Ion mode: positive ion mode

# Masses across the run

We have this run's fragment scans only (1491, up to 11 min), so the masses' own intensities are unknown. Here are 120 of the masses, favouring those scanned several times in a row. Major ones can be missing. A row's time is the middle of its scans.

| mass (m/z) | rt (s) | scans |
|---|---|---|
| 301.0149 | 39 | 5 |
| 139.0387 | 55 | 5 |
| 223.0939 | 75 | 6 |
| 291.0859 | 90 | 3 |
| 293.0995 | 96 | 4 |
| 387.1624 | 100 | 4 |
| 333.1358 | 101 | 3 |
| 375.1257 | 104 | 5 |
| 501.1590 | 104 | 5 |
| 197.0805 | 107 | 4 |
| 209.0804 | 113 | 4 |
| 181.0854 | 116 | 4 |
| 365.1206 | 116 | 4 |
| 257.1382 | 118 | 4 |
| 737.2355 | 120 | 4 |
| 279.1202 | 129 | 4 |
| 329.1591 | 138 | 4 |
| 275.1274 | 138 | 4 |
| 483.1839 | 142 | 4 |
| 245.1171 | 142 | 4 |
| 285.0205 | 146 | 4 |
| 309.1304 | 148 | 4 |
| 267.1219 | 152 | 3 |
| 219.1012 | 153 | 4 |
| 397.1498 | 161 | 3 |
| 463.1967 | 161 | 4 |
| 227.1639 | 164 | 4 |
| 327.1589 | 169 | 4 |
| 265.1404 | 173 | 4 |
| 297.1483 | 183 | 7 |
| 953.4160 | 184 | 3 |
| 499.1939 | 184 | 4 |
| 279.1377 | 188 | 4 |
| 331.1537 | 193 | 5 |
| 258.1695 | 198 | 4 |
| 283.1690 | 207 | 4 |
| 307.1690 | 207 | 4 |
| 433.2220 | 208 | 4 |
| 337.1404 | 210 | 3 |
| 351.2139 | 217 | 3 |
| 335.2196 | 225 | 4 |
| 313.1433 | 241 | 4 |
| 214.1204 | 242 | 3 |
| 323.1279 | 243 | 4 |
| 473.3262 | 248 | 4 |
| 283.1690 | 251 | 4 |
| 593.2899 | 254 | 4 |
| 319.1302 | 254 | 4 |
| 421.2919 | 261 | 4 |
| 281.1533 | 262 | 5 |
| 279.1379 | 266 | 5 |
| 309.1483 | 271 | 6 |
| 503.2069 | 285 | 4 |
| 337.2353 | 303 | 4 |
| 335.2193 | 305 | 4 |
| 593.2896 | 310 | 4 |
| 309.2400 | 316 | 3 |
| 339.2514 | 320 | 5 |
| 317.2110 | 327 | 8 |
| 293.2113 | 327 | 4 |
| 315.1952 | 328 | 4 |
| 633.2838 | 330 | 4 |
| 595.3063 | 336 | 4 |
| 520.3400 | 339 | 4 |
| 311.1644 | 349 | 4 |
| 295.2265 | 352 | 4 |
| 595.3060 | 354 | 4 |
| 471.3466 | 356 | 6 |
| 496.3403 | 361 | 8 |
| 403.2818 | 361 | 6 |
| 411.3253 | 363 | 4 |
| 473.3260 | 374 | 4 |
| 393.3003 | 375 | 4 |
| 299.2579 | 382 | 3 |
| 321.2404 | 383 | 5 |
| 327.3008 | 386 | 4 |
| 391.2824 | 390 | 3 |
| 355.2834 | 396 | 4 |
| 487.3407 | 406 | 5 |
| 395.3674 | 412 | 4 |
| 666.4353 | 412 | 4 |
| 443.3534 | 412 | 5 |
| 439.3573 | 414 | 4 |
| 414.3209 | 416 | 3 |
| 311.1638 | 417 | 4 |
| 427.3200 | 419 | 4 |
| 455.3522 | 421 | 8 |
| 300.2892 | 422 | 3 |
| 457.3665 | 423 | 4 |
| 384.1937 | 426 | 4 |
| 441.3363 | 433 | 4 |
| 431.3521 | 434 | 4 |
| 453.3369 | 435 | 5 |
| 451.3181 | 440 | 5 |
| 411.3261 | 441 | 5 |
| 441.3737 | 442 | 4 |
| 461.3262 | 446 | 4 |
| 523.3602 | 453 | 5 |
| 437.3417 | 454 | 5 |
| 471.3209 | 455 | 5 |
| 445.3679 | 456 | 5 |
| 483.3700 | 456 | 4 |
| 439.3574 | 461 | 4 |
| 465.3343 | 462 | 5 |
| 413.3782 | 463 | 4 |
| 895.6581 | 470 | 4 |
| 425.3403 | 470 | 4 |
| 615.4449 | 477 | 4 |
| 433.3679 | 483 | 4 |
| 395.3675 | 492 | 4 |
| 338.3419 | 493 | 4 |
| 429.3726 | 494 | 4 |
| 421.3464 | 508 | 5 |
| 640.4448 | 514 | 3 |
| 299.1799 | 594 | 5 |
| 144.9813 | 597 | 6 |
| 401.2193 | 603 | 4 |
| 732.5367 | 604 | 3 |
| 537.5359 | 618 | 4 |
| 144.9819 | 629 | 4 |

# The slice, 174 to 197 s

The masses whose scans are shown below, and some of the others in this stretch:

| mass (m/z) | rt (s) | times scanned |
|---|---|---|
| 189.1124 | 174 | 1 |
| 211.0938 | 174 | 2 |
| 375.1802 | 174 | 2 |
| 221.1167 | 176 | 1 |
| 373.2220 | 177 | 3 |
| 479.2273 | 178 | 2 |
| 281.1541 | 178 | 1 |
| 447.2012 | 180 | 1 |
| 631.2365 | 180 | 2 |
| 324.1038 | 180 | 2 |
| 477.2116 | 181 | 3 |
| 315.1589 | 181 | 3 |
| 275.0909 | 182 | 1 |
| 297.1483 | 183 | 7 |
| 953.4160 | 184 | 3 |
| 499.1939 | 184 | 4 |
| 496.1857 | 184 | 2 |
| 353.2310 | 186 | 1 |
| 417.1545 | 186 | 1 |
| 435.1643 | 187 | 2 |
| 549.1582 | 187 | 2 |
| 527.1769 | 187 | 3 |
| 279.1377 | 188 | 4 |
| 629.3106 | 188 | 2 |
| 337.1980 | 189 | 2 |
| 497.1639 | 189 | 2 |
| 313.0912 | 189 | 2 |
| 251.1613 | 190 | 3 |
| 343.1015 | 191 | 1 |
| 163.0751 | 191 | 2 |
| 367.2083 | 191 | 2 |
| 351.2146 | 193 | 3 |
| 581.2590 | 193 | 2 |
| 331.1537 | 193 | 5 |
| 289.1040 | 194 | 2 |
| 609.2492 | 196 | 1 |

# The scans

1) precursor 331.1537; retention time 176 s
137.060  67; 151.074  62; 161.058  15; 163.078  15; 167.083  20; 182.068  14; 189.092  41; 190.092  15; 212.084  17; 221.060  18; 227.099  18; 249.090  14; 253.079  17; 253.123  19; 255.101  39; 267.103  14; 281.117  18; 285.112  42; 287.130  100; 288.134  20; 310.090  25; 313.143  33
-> C19H23O5+; most likely C19H22O5 as [M+H]+. No structure assigned.

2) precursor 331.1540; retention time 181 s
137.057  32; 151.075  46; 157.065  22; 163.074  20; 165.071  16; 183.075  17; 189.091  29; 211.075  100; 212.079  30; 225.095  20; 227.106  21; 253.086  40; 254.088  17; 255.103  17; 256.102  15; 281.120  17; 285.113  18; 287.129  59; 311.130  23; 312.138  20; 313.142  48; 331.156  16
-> C19H23O5+; most likely C19H22O5 as [M+H]+. No structure assigned.

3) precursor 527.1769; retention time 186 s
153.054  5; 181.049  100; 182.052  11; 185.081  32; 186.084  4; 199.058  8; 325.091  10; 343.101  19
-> [M+H]+ of C24H30O13; a weak lead is COc1cc(C(=O)OCC2OC(Oc3cc(OC)c(OC)c(OC)c3)C(O)C(O)C2O)cc(OC)c1O or something close to it.
Candidates for C24H30O13 [M+H]+, with the chance of each: COc1cc(C(=O)OCC2OC(Oc3cc(OC)c(OC)c(OC)c3)C(O)C(O)C2O)cc(OC)c1O (0.12); COc1cc(OC)c(OC2OC(COC(=O)c3cc(OC)c(O)c(OC)c3)C(O)C(O)C2O)c(OC)c1 (in silico) (0.04); other (0.84)
Annotated peaks: m/z 153.054 C8H9O3+; m/z 181.049 C9H9O4+; m/z 185.081 C9H13O4+; m/z 325.091 C15H17O8+; m/z 343.101 C15H19O9+

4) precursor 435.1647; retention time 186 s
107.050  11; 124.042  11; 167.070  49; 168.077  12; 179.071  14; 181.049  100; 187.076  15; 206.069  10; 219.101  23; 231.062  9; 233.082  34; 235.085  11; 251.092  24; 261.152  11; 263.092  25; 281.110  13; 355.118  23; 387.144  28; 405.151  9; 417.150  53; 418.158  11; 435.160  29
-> C22H27O9+; most likely C22H26O9 as [M+H]+. No structure assigned.
Candidates for C22H26O9 [M+H]+, with the chance of each: Ciwujiatone, COc1cc(C(=O)C2COC(c3cc(OC)c(O)c(OC)c3)C2CO)cc(OC)c1O (0.37); other (0.63)
Annotated peaks: m/z 107.050 C7H7O+; m/z 167.070 C9H11O3+; m/z 168.077 C9H12O3+•; m/z 179.071 C10H11O3+; m/z 181.049 C9H9O4+; m/z 187.076 C12H11O2+; m/z 219.101 C13H15O3+; m/z 251.092 C13H15O5+; m/z 355.118 C20H19O6+; m/z 387.144 C21H23O7+ (loss of CH4O2); m/z 435.160 C22H27O9+ (precursor)

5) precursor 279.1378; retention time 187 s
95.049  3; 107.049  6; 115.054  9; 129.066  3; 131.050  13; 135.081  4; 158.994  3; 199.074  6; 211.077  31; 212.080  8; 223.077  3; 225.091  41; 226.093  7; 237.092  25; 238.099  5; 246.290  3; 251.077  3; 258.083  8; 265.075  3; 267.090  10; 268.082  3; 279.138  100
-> C19H19O2+; most likely C19H18O2 as [M+H]+. No structure assigned.

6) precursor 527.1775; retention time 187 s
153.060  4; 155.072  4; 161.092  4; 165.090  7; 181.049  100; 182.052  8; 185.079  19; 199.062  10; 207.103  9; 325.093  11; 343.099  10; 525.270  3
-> [M+H]+ of C24H30O13; a weak lead is COc1cc(C(=O)OCC2OC(Oc3cc(OC)c(OC)c(OC)c3)C(O)C(O)C2O)cc(OC)c1O or something close to it. Likely class: Tannins. This scan alone may not settle the call.
Annotated peaks: m/z 165.090 C10H13O2+; m/z 181.049 C9H9O4+

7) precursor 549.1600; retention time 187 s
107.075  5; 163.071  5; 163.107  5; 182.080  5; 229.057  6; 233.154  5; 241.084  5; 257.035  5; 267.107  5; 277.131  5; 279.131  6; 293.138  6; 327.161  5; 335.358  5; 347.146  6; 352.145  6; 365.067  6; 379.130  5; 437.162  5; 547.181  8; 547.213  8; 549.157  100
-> Appears at about the same time as scan 3, and the two masses fit one molecule, C24H30O13, as [M+H]+ there and [M+Na]+ here. That would make the ion C24H30NaO13+.

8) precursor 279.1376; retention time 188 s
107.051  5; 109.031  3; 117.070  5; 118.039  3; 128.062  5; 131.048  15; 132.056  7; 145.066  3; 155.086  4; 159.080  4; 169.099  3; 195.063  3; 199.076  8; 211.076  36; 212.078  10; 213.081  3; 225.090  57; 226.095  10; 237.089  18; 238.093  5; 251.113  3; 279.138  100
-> Ion formula C19H19O2+; adduct and structure open. This scan alone may not settle the call.

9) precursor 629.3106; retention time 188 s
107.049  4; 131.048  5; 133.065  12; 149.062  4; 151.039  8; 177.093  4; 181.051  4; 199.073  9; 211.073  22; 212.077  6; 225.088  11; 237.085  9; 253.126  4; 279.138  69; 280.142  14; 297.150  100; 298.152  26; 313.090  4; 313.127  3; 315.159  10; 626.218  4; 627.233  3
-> Ion formula C38H45O8+; adduct and structure open. This scan alone may not settle the call.

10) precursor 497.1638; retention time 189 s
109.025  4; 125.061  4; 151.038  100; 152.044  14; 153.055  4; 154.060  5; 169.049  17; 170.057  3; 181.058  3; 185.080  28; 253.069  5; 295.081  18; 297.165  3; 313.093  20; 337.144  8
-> C23H29O12+; most likely C23H28O12 as [M+H]+. No structure assigned. Likely class: Tannins.
Candidates for C23H28O12 [M+H]+, with the chance of each: COc1cc(C(=O)OCC2OC(Oc3cc(OC)c(OC)c(OC)c3)C(O)C(O)C2O)ccc1O (0.52); other (0.48)
Annotated peaks: m/z 151.038 C8H7O3+; m/z 169.049 C8H9O4+; m/z 185.080 C9H13O4+; m/z 253.069 C12H13O6+; m/z 295.081 C14H15O7+; m/z 337.144 C21H21O4+

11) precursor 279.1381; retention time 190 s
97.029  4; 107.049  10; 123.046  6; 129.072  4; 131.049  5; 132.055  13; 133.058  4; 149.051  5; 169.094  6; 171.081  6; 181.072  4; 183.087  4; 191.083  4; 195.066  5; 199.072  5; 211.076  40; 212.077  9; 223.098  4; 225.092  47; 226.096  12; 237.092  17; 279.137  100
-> C19H19O2+; most likely C19H18O2 as [M+H]+. No structure assigned.

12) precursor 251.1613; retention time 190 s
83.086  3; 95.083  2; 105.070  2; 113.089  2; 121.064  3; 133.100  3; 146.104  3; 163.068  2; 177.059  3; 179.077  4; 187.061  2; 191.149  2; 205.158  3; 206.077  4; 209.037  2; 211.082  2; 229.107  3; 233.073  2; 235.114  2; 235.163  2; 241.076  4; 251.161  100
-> Tentative composition C13H24NaO3+. This scan alone may not settle the call.

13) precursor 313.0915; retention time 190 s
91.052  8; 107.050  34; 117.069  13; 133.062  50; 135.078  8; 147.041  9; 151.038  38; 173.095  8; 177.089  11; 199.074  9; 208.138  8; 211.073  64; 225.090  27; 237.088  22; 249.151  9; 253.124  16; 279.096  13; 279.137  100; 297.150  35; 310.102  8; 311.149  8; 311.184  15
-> Tentative composition C14H17O8+. This scan alone may not settle the call. Much of the strong signal is not assigned to this ion.

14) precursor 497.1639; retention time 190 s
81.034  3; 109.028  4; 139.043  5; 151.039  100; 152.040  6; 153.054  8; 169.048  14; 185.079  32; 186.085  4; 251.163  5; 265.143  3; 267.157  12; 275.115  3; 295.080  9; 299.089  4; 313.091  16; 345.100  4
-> C23H29O12+; most likely C23H28O12 as [M+H]+. No structure assigned.
Candidates for C23H28O12 [M+H]+, with the chance of each: COc1cc(C(=O)OCC2OC(Oc3cc(OC)c(OC)c(OC)c3)C(O)C(O)C2O)ccc1O (0.52); other (0.48)
Annotated peaks: m/z 151.039 C8H7O3+; m/z 153.054 C8H9O3+; m/z 169.048 C8H9O4+; m/z 251.163 C15H23O3+; m/z 295.080 C14H15O7+; m/z 313.091 C14H17O8+

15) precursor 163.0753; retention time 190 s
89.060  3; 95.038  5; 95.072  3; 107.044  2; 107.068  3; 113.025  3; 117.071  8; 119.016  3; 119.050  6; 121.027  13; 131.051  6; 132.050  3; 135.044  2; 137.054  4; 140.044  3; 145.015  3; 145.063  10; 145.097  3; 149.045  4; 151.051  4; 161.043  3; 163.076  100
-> C10H11O2+; most likely C10H10O2 as [M+H]+. No structure assigned.

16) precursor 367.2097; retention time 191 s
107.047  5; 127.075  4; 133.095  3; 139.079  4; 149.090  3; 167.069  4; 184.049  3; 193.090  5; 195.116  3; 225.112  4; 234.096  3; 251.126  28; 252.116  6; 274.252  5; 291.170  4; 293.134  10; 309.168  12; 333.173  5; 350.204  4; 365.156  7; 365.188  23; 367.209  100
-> Tentative composition C18H32NaO6+.

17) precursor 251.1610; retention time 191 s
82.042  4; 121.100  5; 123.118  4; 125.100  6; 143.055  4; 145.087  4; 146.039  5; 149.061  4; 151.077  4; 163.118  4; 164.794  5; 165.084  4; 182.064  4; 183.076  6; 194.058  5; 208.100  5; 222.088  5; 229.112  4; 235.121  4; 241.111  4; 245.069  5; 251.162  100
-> Tentative composition C13H24NaO3+. This scan alone may not settle the call.

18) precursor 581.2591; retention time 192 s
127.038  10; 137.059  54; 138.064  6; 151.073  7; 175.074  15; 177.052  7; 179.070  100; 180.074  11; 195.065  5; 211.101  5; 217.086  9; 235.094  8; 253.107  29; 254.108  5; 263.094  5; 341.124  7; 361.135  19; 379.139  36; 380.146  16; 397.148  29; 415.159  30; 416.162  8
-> Tentative composition C29H41O12+.
Annotated peaks: m/z 127.038 C6H7O3+; m/z 137.059 C8H9O2+; m/z 175.074 C11H11O2+; m/z 179.070 C10H11O3+; m/z 195.065 C10H11O4+; m/z 217.086 C13H13O3+; m/z 253.107 C13H17O5+; m/z 361.135 C12H25O12+; m/z 379.139 C19H23O8+; m/z 380.146 C19H24O8+•; m/z 397.148 C19H25O9+; m/z 415.159 C19H27O10+

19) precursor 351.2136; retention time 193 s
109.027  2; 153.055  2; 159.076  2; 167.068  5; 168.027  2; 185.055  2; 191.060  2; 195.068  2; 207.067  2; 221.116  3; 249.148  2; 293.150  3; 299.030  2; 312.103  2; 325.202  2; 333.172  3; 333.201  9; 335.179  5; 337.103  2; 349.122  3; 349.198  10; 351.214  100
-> Small ions: 159.076 C6H11N2O3+.

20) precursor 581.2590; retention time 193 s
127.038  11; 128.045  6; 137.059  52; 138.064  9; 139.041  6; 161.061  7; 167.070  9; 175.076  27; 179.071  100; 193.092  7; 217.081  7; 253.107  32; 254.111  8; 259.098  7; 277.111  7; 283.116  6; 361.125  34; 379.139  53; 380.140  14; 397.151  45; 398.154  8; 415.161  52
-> Tentative composition C29H41O12+. This scan alone may not settle the call.
Annotated peaks: m/z 127.038 C6H7O3+; m/z 137.059 C8H9O2+; m/z 167.070 C9H11O3+; m/z 175.076 C11H11O2+; m/z 179.071 C10H11O3+; m/z 253.107 C13H17O5+; m/z 283.116 C14H19O6+; m/z 379.139 C19H23O8+; m/z 415.161 C19H27O10+

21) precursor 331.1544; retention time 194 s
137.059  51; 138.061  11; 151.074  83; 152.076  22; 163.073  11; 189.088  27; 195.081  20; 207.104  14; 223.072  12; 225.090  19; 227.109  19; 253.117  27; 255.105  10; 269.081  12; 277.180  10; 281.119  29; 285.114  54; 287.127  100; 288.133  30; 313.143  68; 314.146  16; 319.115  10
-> Neutral losses: H2O to 313.143.

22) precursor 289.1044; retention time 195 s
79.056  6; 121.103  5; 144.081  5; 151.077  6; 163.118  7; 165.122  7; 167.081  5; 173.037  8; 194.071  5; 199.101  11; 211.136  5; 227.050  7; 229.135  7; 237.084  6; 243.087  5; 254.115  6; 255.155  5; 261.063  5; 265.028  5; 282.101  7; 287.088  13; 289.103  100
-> Tentative composition C14H18NaO5+.

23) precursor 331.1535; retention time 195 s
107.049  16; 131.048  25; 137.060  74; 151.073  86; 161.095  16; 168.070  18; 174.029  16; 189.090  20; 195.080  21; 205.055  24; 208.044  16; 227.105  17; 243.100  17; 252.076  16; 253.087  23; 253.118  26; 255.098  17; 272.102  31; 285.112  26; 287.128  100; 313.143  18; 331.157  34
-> Ion formula C19H23O5+; adduct and structure open.

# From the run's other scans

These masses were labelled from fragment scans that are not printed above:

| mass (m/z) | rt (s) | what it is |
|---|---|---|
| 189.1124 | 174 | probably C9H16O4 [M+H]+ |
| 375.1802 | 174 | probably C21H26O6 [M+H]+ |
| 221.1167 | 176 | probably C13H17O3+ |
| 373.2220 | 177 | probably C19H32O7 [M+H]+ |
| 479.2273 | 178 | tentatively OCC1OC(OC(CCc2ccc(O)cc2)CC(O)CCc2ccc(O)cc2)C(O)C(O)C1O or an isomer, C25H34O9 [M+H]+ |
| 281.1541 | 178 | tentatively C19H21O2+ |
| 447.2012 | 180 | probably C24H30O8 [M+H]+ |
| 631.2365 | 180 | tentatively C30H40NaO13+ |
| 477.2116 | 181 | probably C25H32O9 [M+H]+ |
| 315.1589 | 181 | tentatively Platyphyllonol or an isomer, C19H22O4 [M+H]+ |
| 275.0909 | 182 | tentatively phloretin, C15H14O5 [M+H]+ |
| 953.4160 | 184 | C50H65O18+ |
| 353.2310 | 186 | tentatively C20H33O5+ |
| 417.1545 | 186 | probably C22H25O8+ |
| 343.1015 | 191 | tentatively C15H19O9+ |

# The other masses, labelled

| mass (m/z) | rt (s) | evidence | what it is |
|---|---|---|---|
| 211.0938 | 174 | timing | probably [M+Na]+ of the molecule that gives 189.1124 (C9H16O4) |
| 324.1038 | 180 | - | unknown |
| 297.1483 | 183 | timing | probably [M+H-H2O]+ of the molecule that gives 315.1589 (tentatively Platyphyllonol or an isomer) |
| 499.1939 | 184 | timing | probably [M+Na]+ of the molecule that gives 477.2116 (C25H32O9) |
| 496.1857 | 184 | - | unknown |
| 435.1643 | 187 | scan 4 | probably C22H26O9 [M+H]+ |
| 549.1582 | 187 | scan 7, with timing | probably [M+Na]+ of the molecule that gives 527.1769 (C24H30O13) |
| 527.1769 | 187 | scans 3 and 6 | tentatively COc1cc(C(=O)OCC2OC(Oc3cc(OC)c(OC)c(OC)c3)C(O)C(O)C2O)cc(OC)c1O or an isomer, C24H30O13 [M+H]+ |
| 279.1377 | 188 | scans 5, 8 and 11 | probably C19H18O2 [M+H]+ |
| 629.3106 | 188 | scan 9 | probably C38H45O8+ |
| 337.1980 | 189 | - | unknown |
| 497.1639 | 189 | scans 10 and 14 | probably C23H28O12 [M+H]+ |
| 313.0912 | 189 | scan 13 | tentatively C14H17O8+ (the spectrum may be mixed) |
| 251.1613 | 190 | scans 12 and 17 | tentatively C13H24NaO3+ |
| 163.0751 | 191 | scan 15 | probably C10H10O2 [M+H]+ |
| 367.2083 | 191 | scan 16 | tentatively C18H32NaO6+ |
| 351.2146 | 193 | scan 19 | unknown |
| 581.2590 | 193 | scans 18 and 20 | tentatively C29H41O12+ |
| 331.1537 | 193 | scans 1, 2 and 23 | probably C19H22O5 [M+H]+ |
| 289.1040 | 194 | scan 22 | tentatively C14H18NaO5+ |
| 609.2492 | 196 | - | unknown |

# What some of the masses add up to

- At 174 s, 2 masses probably come from one molecule, C9H16O4: 189.1124 [M+H]+ and 211.0938 [M+Na]+.
- At 181 s, 2 masses probably come from one molecule, C25H32O9: 477.2116 [M+H]+ and 499.1939 [M+Na]+.
- At 181 s, 2 masses probably come from one molecule, tentatively Platyphyllonol or an isomer (C19H22O4): 315.1589 [M+H]+ and 297.1483 [M+H-H2O]+.
- At 187 s, 2 masses probably come from one molecule, tentatively COc1cc(C(=O)OCC2OC(Oc3cc(OC)c(OC)c(OC)c3)C(O)C(O)C2O)cc(OC)c1O or an isomer (C24H30O13): 527.1769 [M+H]+ and 549.1582 [M+Na]+.